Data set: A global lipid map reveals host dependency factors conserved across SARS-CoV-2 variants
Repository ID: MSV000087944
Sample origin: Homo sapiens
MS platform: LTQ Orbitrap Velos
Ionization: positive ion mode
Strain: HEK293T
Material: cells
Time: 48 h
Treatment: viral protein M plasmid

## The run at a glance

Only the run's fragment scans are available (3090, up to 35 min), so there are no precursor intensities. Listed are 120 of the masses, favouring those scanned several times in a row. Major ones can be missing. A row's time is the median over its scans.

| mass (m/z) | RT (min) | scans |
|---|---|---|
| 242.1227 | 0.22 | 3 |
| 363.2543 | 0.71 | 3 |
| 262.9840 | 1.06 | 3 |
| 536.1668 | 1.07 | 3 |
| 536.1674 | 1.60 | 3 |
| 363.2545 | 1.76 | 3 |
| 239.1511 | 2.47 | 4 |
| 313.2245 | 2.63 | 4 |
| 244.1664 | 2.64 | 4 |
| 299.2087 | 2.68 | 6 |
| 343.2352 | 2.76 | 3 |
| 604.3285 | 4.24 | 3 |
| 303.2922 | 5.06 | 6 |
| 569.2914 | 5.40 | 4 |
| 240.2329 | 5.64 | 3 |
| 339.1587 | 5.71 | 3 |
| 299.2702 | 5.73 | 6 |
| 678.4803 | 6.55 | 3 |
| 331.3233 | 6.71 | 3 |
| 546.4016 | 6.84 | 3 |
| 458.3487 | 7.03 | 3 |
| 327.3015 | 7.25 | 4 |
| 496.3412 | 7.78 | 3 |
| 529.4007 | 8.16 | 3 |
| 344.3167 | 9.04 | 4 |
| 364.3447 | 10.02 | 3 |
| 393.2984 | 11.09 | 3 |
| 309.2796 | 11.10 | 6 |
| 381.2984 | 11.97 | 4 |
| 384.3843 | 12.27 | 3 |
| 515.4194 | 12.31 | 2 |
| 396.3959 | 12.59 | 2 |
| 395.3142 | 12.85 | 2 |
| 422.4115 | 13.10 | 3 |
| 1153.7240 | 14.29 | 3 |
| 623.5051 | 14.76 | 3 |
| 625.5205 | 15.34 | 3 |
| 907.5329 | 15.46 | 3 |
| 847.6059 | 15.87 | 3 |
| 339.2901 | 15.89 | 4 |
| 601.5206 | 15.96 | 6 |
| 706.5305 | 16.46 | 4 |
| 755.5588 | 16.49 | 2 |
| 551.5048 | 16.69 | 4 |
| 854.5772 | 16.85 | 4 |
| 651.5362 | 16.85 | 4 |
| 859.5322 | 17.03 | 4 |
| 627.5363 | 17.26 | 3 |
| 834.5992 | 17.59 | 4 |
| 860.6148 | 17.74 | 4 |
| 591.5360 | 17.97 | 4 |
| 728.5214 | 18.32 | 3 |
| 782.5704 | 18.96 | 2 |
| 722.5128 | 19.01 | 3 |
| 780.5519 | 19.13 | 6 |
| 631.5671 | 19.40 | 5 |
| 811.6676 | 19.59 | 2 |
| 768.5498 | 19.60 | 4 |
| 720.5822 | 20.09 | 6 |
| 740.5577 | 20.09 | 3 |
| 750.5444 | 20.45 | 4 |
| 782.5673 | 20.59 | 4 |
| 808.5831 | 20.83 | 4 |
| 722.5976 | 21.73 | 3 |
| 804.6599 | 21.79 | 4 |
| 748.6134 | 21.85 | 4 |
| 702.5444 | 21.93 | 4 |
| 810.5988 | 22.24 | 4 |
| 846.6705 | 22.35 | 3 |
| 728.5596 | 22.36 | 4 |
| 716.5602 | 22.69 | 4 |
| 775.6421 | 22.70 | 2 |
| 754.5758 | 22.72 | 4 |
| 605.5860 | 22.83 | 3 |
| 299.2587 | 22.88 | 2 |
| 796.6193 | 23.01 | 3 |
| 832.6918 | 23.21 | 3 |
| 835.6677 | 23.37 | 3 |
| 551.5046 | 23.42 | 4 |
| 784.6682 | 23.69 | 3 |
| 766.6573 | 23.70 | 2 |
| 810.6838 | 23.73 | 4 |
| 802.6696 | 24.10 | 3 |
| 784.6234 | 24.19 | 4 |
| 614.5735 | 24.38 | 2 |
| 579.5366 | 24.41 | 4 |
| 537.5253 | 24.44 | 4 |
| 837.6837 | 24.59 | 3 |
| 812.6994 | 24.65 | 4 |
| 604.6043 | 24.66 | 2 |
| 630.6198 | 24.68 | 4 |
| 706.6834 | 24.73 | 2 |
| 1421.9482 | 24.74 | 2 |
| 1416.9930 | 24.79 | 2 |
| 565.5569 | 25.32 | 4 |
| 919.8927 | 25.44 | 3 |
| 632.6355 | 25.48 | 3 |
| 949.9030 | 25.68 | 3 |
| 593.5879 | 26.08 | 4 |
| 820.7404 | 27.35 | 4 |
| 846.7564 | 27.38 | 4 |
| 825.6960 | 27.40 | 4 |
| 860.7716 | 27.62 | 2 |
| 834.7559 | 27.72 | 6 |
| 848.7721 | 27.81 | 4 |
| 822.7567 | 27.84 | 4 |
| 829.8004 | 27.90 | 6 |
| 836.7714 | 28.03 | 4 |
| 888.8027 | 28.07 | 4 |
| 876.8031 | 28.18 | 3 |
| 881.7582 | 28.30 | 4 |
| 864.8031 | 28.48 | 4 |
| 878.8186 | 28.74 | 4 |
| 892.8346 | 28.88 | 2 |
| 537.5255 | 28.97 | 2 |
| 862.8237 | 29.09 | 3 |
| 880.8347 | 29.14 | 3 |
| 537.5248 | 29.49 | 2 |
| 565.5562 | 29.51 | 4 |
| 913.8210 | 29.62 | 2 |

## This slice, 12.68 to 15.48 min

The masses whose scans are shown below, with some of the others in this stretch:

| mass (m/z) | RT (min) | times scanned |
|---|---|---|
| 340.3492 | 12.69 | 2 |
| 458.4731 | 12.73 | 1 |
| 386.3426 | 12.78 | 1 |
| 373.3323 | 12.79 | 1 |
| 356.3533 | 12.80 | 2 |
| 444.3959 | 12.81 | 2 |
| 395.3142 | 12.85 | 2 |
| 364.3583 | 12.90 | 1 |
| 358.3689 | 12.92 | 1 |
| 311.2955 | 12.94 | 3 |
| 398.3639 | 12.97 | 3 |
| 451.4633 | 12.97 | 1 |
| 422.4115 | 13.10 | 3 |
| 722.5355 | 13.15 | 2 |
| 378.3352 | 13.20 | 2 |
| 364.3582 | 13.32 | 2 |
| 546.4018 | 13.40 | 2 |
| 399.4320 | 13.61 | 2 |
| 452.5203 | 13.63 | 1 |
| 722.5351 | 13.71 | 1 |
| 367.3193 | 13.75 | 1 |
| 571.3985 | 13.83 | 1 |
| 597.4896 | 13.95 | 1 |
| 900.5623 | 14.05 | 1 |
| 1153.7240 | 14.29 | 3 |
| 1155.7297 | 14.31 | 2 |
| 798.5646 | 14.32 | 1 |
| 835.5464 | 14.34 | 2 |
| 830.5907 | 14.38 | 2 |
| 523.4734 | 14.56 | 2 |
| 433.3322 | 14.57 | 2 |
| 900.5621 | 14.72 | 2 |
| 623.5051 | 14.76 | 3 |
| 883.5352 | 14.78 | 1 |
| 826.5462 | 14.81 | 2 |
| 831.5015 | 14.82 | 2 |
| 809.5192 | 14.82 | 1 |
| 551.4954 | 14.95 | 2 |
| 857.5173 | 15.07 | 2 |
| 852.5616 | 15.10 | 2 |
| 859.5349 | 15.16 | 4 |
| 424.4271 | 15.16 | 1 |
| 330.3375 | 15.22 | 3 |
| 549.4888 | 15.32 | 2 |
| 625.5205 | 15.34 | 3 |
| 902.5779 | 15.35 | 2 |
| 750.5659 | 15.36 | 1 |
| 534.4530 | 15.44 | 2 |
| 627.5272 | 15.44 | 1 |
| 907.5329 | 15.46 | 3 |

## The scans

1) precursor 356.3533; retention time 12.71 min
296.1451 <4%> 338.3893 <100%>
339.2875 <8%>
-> The ion is C22H46NO2+. Some main peaks are unassigned, so the spectrum may be mixed.

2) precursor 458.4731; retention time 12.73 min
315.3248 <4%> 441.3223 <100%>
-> Best ion formula, uncertain: C32H60N+. A better scan would help confirm this. Some main peaks are unassigned, so the spectrum may be mixed.

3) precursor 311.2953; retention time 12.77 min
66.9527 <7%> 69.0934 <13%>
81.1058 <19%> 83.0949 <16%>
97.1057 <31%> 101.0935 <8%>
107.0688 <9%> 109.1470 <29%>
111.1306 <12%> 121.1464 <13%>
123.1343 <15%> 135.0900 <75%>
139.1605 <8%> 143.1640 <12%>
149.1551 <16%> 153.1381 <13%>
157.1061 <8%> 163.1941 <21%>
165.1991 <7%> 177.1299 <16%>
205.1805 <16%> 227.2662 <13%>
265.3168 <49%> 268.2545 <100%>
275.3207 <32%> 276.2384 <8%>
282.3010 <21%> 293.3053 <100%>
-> Best ion formula, uncertain: C20H39O2+. Some main peaks are unassigned, so the spectrum may be mixed.

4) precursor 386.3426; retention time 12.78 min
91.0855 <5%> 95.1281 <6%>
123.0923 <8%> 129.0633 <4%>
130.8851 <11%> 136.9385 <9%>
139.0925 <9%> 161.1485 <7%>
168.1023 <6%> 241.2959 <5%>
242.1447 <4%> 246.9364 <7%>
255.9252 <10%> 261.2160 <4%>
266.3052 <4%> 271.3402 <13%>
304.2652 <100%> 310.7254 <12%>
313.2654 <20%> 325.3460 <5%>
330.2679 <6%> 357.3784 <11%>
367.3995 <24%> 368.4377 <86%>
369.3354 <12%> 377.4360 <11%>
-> Best ion formula, uncertain: C26H44NO+. A better scan would help confirm this.

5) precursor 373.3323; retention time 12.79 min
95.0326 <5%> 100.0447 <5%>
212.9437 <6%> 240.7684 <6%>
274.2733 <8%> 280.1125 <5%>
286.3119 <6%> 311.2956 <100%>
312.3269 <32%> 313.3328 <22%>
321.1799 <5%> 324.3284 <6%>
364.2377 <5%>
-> C22H45O4+; most likely C22H44O4 as [M+H]+. No structure assigned. A better scan would help confirm this.
Chance of each structure for C22H44O4 [M+H]+: 31% 2-(2-hydroxyethoxy)ethyl octadecanoate, CCCCCCCCCCCCCCCCCC(=O)OCCOCCO | 9% 2-(2-hydroxyethoxy)ethyl 16-methylheptadecanoate, CC(C)CCCCCCCCCCCCCCC(=O)OCCOCCO | 60% other
Peak formulas, by exact mass: 311.2956 C20H39O2+ (C2H6O2 lost)

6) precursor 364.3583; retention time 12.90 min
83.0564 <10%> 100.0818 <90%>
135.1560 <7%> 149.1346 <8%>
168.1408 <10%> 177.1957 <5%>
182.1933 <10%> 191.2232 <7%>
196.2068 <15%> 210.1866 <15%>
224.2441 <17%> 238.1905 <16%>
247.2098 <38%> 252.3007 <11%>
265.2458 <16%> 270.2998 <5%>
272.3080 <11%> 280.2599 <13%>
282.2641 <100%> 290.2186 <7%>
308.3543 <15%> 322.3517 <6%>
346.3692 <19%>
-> Best ion formula, uncertain: C24H46NO+. A better scan would help confirm this. Some main peaks are unassigned, so the spectrum may be mixed.

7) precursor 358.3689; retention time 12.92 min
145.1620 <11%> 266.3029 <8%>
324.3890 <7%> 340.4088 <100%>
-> Best ion formula, uncertain: C22H48NO2+. Some main peaks are unassigned, so the spectrum may be mixed.

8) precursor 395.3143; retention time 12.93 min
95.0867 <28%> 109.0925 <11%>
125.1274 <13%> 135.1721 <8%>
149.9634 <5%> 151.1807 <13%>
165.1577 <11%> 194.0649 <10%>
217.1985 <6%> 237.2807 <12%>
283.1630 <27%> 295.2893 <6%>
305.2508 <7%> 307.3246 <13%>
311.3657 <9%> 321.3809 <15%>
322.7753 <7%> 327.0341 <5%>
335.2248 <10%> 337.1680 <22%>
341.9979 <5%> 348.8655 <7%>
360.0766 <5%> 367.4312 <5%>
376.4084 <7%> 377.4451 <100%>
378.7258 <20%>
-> Comes out with scan 5, and the two masses fit one molecule, C22H44O4, as [M+H]+ there and [M+Na]+ here. The ion is then C22H44NaO4+.

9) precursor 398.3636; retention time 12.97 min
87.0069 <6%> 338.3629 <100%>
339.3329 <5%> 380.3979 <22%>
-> The ion is C24H48NO3+. A better scan would help confirm this.

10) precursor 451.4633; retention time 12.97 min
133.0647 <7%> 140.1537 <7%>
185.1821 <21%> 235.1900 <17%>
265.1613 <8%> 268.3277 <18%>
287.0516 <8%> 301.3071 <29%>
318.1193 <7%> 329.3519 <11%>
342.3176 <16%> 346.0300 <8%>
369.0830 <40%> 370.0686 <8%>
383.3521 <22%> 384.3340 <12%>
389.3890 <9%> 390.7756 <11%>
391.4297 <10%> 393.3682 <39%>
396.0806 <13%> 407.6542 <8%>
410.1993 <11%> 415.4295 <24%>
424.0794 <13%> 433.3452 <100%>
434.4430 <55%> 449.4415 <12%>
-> Best ion formula, uncertain: C29H59N2O+. Some main peaks are unassigned, so the spectrum may be mixed.

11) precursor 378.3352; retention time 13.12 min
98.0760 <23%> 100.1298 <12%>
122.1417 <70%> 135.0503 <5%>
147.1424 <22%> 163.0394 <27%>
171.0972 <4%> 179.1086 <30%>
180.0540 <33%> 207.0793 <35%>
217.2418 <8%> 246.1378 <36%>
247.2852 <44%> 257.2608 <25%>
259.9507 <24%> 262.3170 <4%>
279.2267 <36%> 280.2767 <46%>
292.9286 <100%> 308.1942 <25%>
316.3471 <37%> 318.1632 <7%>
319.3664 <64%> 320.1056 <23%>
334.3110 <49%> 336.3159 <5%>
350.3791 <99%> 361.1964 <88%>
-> Best ion formula, uncertain: C22H45NNaO2+. Another ion of the same compound would help confirm this. Some main peaks are unassigned, so the spectrum may be mixed.

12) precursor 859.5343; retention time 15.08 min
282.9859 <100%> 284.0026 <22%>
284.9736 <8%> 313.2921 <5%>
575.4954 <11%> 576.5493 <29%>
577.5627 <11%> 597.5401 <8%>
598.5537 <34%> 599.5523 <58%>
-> Best ion formula, uncertain: C45H80O13P+. A better scan would help confirm this.
Peak formulas, by exact mass: 282.9859 C7H8O10P+ | 599.5523 C37H76O3P+

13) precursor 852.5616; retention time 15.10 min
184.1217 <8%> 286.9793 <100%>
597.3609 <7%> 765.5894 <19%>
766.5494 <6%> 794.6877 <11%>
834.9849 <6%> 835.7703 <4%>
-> Probably PI 34:2, C43H79O13P, as [M+NH4]+. Another ion of the same compound would help confirm this.
Peak formulas, by exact mass: 286.9793 C6H8O11P+ | 766.5494 C43H76NO10+

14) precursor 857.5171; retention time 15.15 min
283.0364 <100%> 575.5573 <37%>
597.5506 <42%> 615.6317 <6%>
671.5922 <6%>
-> Elutes with scan 13, and the two masses fit one molecule, C43H79O13P, as [M+NH4]+ there and [M+Na]+ here. The ion is then C43H79NaO13P+.
Peak formulas, by exact mass: 575.5573 C42H71+

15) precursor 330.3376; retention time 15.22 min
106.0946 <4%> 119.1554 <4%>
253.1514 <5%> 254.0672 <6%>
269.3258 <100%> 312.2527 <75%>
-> Best ion formula, uncertain: C20H44NO2+. Some main peaks are unassigned, so the spectrum may be mixed.

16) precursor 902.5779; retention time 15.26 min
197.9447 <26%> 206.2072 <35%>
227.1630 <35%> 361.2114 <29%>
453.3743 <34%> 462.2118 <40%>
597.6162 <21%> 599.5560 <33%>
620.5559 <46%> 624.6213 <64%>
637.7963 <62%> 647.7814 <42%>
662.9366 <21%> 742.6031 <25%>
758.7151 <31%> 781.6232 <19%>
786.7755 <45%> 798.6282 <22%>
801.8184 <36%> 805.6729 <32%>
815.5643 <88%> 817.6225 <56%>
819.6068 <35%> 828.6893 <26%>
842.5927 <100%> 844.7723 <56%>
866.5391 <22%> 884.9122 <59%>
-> Best ion formula, uncertain: C47H85NO13P+.

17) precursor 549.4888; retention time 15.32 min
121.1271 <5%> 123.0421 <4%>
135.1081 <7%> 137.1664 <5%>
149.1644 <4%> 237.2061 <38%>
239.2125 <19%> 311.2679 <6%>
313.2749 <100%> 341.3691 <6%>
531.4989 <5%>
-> Best ion formula, uncertain: C35H65O4+.
Peak formulas, by exact mass: 313.2749 C19H37O3+

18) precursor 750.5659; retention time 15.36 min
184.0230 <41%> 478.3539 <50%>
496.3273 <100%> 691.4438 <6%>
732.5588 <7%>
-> Best ion formula, uncertain: C40H81NO9P+. A better scan would help confirm this. Some main peaks are unassigned, so the spectrum may be mixed.

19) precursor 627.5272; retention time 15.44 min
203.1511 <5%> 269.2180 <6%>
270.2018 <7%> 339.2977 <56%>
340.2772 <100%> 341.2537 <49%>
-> Best ion formula, uncertain: C41H69O4+. What was isolated is the M+2 isotope of that ion.

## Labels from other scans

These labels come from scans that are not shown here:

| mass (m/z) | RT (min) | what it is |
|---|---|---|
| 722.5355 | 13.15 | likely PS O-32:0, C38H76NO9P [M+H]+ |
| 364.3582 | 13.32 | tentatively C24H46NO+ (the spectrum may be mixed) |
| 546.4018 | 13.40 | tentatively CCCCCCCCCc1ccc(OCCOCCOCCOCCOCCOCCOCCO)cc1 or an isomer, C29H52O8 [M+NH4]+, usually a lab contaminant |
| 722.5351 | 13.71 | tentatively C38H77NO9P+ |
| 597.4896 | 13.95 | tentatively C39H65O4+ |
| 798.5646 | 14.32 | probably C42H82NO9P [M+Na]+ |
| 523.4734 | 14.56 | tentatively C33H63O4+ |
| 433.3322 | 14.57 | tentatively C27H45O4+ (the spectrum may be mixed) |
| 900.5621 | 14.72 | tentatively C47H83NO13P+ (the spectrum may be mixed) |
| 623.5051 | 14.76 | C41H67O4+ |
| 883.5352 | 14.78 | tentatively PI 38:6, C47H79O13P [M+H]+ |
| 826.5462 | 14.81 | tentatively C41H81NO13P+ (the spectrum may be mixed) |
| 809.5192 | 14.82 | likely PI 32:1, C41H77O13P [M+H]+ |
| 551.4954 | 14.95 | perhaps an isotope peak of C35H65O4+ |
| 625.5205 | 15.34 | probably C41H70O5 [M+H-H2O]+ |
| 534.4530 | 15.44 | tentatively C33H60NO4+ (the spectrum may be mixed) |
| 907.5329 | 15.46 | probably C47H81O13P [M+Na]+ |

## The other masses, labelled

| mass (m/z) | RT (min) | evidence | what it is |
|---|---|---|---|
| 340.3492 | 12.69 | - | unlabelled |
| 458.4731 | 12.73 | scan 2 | tentatively C32H60N+ (the spectrum may be mixed) |
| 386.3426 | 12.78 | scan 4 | tentatively C26H44NO+ |
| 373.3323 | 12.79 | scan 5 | probably C22H44O4 [M+H]+ |
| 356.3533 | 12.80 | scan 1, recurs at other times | probably C22H46NO2+ (the spectrum may be mixed) (perhaps background, or a peak's tail) |
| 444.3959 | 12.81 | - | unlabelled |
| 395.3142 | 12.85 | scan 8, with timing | probably [M+Na]+ of the molecule that gives 373.3323 (C22H44O4) |
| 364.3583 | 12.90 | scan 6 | tentatively C24H46NO+ (the spectrum may be mixed) |
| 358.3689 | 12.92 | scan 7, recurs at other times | tentatively C22H48NO2+ (the spectrum may be mixed) (perhaps background, or a peak's tail) |
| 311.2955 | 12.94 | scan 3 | tentatively C20H39O2+ (the spectrum may be mixed) |
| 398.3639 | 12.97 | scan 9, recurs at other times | probably C24H48NO3+ (perhaps background, or a peak's tail) |
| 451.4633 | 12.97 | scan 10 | tentatively C29H59N2O+ (the spectrum may be mixed) |
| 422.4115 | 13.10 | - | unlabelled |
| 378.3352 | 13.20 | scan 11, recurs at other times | tentatively C22H45NNaO2+ (the spectrum may be mixed) (perhaps background, or a peak's tail) |
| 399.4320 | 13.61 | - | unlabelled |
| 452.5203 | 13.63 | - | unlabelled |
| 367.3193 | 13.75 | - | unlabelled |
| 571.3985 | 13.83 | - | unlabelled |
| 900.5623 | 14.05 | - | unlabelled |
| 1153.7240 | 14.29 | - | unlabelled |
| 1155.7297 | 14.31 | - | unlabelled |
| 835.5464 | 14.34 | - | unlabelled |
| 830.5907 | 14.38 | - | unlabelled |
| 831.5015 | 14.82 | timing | probably [M+Na]+ of the molecule that gives 809.5192 (likely PI 32:1) |
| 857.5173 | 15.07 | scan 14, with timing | probably [M+Na]+ of the molecule that gives 852.5616 (likely PI 34:2) |
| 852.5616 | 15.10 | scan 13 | likely PI 34:2, C43H79O13P [M+NH4]+ |
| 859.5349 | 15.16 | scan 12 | tentatively C45H80O13P+ |
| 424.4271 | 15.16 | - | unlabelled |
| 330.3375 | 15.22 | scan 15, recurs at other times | tentatively C20H44NO2+ (the spectrum may be mixed) (perhaps background, or a peak's tail) |
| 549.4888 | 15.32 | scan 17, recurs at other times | tentatively C35H65O4+ (perhaps background, or a peak's tail) |
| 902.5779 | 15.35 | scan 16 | tentatively C47H85NO13P+ |
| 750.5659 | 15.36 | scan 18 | tentatively C40H81NO9P+ (the spectrum may be mixed) |
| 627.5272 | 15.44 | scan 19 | perhaps an isotope peak of C41H69O4+ |

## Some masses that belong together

- At 12.79 min, 2 masses probably come from one molecule, C22H44O4: 373.3323 [M+H]+ and 395.3142 [M+Na]+.
- At 14.82 min, 2 masses probably come from one molecule, likely PI 32:1 (C41H77O13P): 809.5192 [M+H]+ and 831.5015 [M+Na]+.
- At 15.10 min, 2 masses probably come from one molecule, likely PI 34:2 (C43H79O13P): 852.5616 [M+NH4]+ and 857.5173 [M+Na]+.